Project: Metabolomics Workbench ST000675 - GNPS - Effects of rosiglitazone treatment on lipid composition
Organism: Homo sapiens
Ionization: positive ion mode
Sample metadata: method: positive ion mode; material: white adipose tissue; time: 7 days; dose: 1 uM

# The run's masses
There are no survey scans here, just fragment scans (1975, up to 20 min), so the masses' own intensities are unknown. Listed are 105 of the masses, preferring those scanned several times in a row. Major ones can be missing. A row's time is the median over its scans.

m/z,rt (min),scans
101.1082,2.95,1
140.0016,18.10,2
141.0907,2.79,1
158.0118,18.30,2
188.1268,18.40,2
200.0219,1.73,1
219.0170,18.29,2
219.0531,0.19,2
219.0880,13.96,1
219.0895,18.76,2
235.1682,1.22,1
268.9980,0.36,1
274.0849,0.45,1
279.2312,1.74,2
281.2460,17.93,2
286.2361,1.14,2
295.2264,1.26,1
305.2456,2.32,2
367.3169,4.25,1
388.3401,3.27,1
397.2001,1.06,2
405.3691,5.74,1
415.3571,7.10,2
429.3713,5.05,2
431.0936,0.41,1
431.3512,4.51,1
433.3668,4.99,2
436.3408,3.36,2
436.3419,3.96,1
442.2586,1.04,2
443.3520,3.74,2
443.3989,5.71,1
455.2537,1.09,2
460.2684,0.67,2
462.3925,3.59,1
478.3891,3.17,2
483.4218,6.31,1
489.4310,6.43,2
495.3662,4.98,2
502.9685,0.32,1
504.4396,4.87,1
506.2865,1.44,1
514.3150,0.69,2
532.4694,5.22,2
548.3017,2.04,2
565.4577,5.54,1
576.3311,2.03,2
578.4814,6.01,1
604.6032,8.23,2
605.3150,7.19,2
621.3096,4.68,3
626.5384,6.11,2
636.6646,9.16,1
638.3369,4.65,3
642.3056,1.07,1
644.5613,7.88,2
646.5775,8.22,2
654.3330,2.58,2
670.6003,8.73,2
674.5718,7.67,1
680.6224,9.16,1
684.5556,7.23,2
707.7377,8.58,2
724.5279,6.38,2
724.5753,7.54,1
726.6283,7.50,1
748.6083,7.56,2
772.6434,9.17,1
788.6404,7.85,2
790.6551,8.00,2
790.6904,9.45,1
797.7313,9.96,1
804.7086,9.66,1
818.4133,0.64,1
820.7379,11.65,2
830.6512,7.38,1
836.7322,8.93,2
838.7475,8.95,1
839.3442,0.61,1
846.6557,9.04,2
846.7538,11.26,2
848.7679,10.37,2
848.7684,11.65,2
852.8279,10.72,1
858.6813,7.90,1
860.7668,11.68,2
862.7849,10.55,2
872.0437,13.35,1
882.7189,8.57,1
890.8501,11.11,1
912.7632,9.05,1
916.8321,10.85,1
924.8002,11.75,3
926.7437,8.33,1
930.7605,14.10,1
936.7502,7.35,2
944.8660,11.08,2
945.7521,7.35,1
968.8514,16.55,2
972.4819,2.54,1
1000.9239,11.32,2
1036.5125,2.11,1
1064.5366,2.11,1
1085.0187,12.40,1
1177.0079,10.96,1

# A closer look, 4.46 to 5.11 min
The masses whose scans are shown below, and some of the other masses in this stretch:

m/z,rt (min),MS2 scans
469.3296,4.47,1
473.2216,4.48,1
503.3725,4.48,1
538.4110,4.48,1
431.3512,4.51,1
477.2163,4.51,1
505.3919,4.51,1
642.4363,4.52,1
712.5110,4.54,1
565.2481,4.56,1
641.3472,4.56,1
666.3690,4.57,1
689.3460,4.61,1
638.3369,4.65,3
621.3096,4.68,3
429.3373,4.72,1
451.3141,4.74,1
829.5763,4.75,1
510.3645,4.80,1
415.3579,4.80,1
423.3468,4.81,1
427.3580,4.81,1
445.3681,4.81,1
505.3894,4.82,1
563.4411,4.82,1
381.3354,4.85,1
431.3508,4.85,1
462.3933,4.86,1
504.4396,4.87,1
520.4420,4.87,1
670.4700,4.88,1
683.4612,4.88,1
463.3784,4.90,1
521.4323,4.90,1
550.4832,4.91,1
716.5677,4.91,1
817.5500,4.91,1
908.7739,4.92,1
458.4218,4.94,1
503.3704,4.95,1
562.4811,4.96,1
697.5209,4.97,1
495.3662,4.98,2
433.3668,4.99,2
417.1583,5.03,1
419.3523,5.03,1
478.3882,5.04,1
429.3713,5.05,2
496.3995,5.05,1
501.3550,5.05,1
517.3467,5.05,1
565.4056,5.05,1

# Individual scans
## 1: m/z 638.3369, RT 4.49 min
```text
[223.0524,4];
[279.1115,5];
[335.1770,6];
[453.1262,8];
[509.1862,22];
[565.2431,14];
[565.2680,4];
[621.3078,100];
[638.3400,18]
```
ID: Ion formula probably C33H54NO7P2+. Estimated probability 0.59.
Assigned peaks:
- 279.1115: C8H25O6P2+
- 453.1262: C21H27O7P2+
- 509.1862: C25H35O7P2+
- 621.3078: C33H51O7P2+
- 638.3400: C33H54NO7P2+ precursor

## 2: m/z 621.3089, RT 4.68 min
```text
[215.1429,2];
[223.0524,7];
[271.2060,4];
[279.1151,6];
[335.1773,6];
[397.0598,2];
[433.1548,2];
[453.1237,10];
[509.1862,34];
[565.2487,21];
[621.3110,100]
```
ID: Likely formula C33H50O7P2 ([M+H]+, ion C33H51O7P2+). Estimated probability 0.94. Likely class: Benzene and substituted derivatives.
Assigned peaks:
- 215.1429: C15H19O+
- 223.0524: C11H12O3P+
- 271.2060: C19H27O+
- 397.0598: C17H19O7P2+
- 433.1548: C19H31O7P2+
- 453.1237: C21H27O7P2+
- 509.1862: C25H35O7P2+
- 565.2487: C29H43O7P2+
- 621.3110: C33H51O7P2+ precursor

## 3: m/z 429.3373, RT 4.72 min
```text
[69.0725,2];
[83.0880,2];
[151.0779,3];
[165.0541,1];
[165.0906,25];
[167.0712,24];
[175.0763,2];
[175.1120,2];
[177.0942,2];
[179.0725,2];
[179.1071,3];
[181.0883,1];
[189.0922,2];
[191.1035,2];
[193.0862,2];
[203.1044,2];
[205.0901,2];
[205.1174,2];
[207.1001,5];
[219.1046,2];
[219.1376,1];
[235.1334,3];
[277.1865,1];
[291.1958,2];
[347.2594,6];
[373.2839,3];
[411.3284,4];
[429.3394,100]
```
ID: Composition C28H45O3+; not identified further. Estimated probability 0.97.
Assigned peaks:
- 165.0541: C9H9O3+
- 165.0906: C10H13O2+
- 167.0712: C9H11O3+
- 175.0763: C11H11O2+
- 175.1120: C12H15O+
- 179.1071: C11H15O2+
- 189.0922: C12H13O2+
- 193.0862: C11H13O3+
- 219.1376: C14H19O2+
- 235.1334: C14H19O3+
- 291.1958: C18H27O3+
- 347.2594: C22H35O3+
- 411.3284: C28H43O2+
- 429.3394: C28H45O3+ precursor

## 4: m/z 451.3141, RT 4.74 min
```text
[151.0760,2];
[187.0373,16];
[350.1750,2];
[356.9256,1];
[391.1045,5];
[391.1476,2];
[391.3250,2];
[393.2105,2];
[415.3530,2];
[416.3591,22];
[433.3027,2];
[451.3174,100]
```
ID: Composition C28H44NaO3+; not identified further. Another ion of the same compound would help confirm this.

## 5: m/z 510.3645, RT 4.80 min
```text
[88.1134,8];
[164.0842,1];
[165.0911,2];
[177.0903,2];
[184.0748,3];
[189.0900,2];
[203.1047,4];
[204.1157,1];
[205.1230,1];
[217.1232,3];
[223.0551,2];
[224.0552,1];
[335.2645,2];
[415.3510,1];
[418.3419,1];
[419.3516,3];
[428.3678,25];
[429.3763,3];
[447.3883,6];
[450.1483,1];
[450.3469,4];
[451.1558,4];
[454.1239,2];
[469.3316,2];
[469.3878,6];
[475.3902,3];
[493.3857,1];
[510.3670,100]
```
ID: Mass differences fit C2H4O2 to 450.3469. By mass alone: 88.1134 C5H14N+.

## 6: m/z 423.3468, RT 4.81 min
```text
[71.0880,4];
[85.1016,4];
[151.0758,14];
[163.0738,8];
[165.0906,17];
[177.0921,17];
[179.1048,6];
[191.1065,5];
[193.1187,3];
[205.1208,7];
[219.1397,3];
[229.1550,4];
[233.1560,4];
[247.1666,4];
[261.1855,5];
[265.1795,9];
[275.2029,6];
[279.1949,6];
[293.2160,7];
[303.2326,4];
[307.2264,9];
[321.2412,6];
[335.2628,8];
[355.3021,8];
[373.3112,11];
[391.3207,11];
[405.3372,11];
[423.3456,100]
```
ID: Mass differences fit H2O to 405.3372, CH4O to 391.3207. By mass alone: 85.1016 C6H13+.

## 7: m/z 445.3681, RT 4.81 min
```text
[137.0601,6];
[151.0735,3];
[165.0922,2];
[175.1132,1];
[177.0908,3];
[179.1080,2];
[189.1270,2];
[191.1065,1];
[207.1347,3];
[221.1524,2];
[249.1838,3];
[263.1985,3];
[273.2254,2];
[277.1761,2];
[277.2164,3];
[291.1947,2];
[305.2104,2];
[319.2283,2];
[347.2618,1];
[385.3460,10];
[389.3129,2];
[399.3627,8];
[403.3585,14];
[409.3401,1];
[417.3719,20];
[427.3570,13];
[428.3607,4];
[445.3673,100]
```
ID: Composition C29H49O3+; not identified further. Estimated probability 0.97.
Assigned peaks:
- 137.0601: C8H9O2+
- 165.0922: C10H13O2+
- 175.1132: C12H15O+
- 177.0908: C11H13O2+
- 179.1080: C11H15O2+
- 189.1270: C13H17O+
- 191.1065: C12H15O2+
- 221.1524: C14H21O2+
- 249.1838: C16H25O2+
- 277.2164: C18H29O2+
- 291.1947: C18H27O3+
- 305.2104: C19H29O3+
- 319.2283: C20H31O3+
- 385.3460: C27H45O+
- 399.3627: C28H47O+
- 403.3585: C27H47O2+
- 417.3719: C28H49O2+
- 427.3570: C29H47O2+
- 445.3673: C29H49O3+ precursor

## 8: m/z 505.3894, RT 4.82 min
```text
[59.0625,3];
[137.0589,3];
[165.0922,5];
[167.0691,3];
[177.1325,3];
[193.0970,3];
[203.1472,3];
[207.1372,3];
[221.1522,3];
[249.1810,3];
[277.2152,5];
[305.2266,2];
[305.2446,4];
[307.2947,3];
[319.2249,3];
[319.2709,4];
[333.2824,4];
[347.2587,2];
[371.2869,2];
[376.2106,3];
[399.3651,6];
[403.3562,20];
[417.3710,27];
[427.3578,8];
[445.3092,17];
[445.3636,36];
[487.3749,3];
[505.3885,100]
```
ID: Ion formula probably C31H53O5+. This scan alone may not settle the call. Estimated probability 0.78.
Assigned peaks:
- 137.0589: C8H9O2+
- 165.0922: C10H13O2+
- 207.1372: C13H19O2+
- 221.1522: C14H21O2+
- 277.2152: C18H29O2+
- 319.2249: C20H31O3+
- 347.2587: C22H35O3+
- 399.3651: C28H47O+
- 403.3562: C27H47O2+
- 417.3710: C28H49O2+
- 427.3578: C29H47O2+
- 487.3749: C31H51O4+
- 505.3885: C31H53O5+ precursor

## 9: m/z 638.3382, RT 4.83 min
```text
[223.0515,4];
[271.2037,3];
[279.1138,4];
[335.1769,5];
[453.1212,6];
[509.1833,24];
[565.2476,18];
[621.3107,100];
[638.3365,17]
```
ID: Appears at about the same time as scan 2, and together they fit one molecule, C33H50O7P2, as [M+H]+ there and [M+NH4]+ here. The ion is then C33H54NO7P2+.
Assigned peaks:
- 453.1212: C21H27O7P2+
- 509.1833: C25H35O7P2+
- 565.2476: C29H43O7P2+
- 621.3107: C33H51O7P2+
- 638.3365: C33H54NO7P2+ precursor
Chance of each structure for C33H50O7P2 [M+NH4]+:
- CC(C)(C)c1ccc(OP2OCC3(CO2)COP(=O)(Oc2ccc(C(C)(C)C)cc2C(C)(C)C)OC3)c(C(C)(C)C)c1: 37%
- other: 63%

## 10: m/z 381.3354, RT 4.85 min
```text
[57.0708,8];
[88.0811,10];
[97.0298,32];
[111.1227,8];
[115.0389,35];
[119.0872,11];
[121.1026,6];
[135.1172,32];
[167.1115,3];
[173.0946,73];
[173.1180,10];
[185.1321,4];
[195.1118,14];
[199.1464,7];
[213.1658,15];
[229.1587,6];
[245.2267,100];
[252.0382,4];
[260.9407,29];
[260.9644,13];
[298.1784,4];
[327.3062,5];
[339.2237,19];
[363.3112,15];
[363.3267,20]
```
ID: Mass differences fit H2O to 363.3267. By mass alone: 135.1172 C10H15+, 121.1026 C9H13+, 97.0298 C5H5O2+, 57.0708 C4H9+.

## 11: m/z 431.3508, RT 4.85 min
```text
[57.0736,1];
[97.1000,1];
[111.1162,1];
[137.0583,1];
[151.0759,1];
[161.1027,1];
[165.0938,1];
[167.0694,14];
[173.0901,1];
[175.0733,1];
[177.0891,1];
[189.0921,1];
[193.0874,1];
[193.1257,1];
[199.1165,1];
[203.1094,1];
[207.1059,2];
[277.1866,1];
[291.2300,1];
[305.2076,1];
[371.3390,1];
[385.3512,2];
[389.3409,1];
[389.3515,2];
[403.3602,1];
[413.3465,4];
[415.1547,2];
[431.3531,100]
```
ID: Composition C28H47O3+; not identified further. Estimated probability 0.93.
Assigned peaks:
- 97.1000: C7H13+
- 111.1162: C8H15+
- 151.0759: C9H11O2+
- 167.0694: C9H11O3+
- 189.0921: C12H13O2+
- 193.0874: C11H13O3+
- 291.2300: C19H31O2+
- 389.3409: C26H45O2+
- 403.3602: C27H47O2+
- 431.3531: C28H47O3+ precursor

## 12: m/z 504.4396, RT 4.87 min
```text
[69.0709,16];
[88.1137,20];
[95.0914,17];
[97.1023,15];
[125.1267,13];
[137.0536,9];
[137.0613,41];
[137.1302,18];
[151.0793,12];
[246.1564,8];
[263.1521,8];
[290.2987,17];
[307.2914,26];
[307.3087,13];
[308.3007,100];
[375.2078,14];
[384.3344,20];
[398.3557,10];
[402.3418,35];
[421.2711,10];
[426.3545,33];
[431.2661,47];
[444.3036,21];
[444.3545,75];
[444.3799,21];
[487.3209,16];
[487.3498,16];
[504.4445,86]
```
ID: By mass alone: 97.1023 C7H13+, 69.0709 C5H9+.

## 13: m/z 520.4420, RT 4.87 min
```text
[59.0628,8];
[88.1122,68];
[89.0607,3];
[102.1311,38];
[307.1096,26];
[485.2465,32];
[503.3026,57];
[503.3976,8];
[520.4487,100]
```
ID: By mass alone: 89.0607 C4H9O2+, 88.1122 C5H14N+.

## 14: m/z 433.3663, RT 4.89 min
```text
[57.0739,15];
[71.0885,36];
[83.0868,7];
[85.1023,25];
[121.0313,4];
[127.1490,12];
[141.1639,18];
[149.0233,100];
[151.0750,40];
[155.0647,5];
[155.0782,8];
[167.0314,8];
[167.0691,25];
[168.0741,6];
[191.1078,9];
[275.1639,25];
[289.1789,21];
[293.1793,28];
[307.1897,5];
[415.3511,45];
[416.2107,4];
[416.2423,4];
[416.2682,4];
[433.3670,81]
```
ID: Ion formula probably C28H49O3+.

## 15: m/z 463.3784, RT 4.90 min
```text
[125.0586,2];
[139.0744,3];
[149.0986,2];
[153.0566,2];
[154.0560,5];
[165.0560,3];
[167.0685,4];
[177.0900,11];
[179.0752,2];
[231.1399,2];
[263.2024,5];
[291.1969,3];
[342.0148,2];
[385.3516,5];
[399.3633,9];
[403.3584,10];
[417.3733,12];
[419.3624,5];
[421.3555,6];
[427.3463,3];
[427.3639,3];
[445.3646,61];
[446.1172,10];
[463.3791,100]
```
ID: Likely formula C29H50O4 ([M+H]+, ion C29H51O4+). Estimated probability 0.83.
Assigned peaks:
- 139.0744: C8H11O2+
- 165.0560: C9H9O3+
- 177.0900: C11H13O2+
- 263.2024: C17H27O2+
- 291.1969: C18H27O3+
- 399.3633: C28H47O+
- 403.3584: C27H47O2+
- 417.3733: C28H49O2+
- 445.3646: C29H49O3+
- 463.3791: C29H51O4+ precursor
Chance of each structure for C29H50O4 [M+H]+:
- CC1=C(C)C(=O)C2(CCC(C)(O)CCCC(C)CCCC(C)CCCC(C)C)OC2(C)C1=O: 12%
- Alpha-Tocospiro A, CC(=O)C1(O)C(C)=C(C)C(=O)C12CCC(C)(CCCC(C)CCCC(C)CCCC(C)C)O2: 11%
- CC1=C(CCC(C)(O)CCCC(C)CCCC(C)CCCC(C)C)C(=O)C2(C)OC2(C)C1=O: 11%
- CC(=O)C12OC(C)(CCCC(C)CCCC(C)CCCC(C)C)CCC1(O)C(=O)C(C)=C2C: 5%
- CC1=C2CCC(C)(CCCC(C)CCCC(C)CCCC(C)C)OC23OC3(C)C(C)(O)C1=O: 3%
- other: 58%

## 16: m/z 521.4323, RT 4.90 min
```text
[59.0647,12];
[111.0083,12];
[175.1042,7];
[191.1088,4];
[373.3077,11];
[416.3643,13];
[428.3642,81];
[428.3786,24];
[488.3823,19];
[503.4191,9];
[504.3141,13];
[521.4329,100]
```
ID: Candidate ion formulas, none certain: C31H57N2O4+ 0.65. The first would be C31H56N2O4 as [M+H]+. Under C31H57N2O4+: assigned product ions: 503.4191 C31H55N2O3+, 111.0083 C5H3O3+.

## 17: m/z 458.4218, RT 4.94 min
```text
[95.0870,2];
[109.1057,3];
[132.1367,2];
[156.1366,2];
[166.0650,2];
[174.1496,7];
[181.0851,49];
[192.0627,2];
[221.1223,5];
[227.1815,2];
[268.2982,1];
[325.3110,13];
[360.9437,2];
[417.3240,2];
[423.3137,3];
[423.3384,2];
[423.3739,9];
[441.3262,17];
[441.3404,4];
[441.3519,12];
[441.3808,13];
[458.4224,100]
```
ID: Ion formula probably C27H56NO4+. This scan alone may not settle the call.

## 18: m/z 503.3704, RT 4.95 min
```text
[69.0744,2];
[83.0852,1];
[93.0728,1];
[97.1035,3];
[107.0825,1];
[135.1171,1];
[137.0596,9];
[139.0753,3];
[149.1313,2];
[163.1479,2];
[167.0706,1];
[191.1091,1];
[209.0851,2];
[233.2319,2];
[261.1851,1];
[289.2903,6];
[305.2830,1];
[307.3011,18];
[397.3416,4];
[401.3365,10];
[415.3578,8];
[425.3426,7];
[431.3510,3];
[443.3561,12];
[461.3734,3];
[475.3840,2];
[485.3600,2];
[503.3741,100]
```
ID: Composition C31H51O5+; not identified further. Estimated probability 0.98.
Assigned peaks:
- 83.0852: C6H11+
- 135.1171: C10H15+
- 137.0596: C8H9O2+
- 139.0753: C8H11O2+
- 163.1479: C12H19+
- 167.0706: C9H11O3+
- 261.1851: C17H25O2+
- 289.2903: C21H37+
- 305.2830: C21H37O+
- 307.3011: C21H39O+
- 415.3578: C28H47O2+
- 425.3426: C29H45O2+
- 431.3510: C28H47O3+
- 443.3561: C29H47O3+
- 485.3600: C31H49O4+
- 503.3741: C31H51O5+ precursor

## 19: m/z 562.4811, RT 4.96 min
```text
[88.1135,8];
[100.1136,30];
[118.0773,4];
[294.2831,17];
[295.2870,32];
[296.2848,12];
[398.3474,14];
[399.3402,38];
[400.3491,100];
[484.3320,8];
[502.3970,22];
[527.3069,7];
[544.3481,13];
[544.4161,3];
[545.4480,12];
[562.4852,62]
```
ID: By mass alone: 100.1136 C6H14N+, 88.1135 C5H14N+.

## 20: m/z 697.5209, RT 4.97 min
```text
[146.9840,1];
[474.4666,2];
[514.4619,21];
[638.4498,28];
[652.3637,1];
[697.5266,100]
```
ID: Lipid SM 32:1;O2 (C37H75N2O6P, [M+Na]+); chains and positions are not fixed. Estimated probability 0.96.
Assigned peaks:
- 638.4498: C34H66NNaO6P+
- 697.5266: C37H75N2NaO6P+ precursor

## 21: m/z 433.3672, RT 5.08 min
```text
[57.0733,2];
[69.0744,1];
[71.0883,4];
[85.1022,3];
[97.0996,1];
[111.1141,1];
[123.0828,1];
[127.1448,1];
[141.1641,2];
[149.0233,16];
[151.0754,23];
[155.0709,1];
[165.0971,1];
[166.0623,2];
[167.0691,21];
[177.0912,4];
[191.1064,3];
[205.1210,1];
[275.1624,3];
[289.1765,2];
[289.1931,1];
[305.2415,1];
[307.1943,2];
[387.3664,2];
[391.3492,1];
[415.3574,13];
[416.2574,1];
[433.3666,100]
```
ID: Ion formula probably C28H49O3+. Estimated probability 0.59.
Assigned peaks:
- 85.1022: C6H13+
- 141.1641: C10H21+
- 151.0754: C9H11O2+
- 155.0709: C8H11O3+
- 167.0691: C9H11O3+
- 177.0912: C11H13O2+
- 191.1064: C12H15O2+
- 205.1210: C13H17O2+
- 415.3574: C28H47O2+
- 433.3666: C28H49O3+ precursor
Chance of each structure for C28H48O3 [M+H]+:
- Cc1c(C)c2c(c(O)c1O)CCC(C)(CCCC(C)CCCC(C)CCCC(C)C)O2: 15%
- Cc1cc(O)c(CO)c2c1OC(C)(CCCC(C)CCCC(C)CCCC(C)C)CC2: 10%
- CC1=C(C)C2(O)OC(C)(CCCC(C)CCCC(C)CCCC(C)C)CCC2=CC1=O: 4%
- COc1cc2c(c(C)c1O)OC(C)(CCCC(C)CCCC(C)CCCC(C)C)CC2: 4%
- other: 67%

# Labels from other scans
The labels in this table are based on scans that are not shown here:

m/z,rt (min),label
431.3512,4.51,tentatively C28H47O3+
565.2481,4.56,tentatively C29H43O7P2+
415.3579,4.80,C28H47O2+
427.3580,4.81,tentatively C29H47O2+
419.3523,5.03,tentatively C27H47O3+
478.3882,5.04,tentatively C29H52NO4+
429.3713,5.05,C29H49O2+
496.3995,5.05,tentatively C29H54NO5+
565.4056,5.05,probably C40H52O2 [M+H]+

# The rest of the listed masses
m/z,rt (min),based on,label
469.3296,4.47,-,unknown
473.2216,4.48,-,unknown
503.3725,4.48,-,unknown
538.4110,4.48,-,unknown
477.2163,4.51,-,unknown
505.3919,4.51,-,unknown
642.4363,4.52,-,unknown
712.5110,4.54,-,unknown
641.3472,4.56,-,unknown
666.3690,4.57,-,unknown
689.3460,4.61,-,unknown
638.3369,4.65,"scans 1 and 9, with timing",probably [M+NH4]+ of the molecule that gives 621.3096 (C33H50O7P2)
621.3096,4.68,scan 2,probably C33H50O7P2 [M+H]+
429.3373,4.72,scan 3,C28H45O3+
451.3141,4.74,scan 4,probably C28H44NaO3+
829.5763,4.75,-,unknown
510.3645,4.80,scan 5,unknown
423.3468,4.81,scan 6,unknown
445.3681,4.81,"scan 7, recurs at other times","C29H49O3+ (perhaps background, or a peak's tail)"
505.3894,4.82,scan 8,tentatively C31H53O5+
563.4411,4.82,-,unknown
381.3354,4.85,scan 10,unknown
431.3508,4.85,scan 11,C28H47O3+
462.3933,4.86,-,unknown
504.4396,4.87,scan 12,unknown
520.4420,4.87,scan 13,unknown
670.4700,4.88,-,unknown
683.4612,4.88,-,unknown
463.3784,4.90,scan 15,probably C29H50O4 [M+H]+
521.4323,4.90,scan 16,unknown
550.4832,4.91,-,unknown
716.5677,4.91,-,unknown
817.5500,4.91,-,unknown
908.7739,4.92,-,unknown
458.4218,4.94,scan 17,tentatively C27H56NO4+
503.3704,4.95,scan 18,C31H51O5+
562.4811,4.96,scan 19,unknown
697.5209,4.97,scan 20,"SM 32:1;O2, C37H75N2O6P [M+Na]+"
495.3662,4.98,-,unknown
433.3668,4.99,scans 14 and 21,tentatively C28H49O3+
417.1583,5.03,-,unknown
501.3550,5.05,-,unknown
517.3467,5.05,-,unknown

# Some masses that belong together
- At 4.68 min, 2 masses probably come from one molecule, C33H50O7P2: 621.3096 [M+H]+ and 638.3369 [M+NH4]+.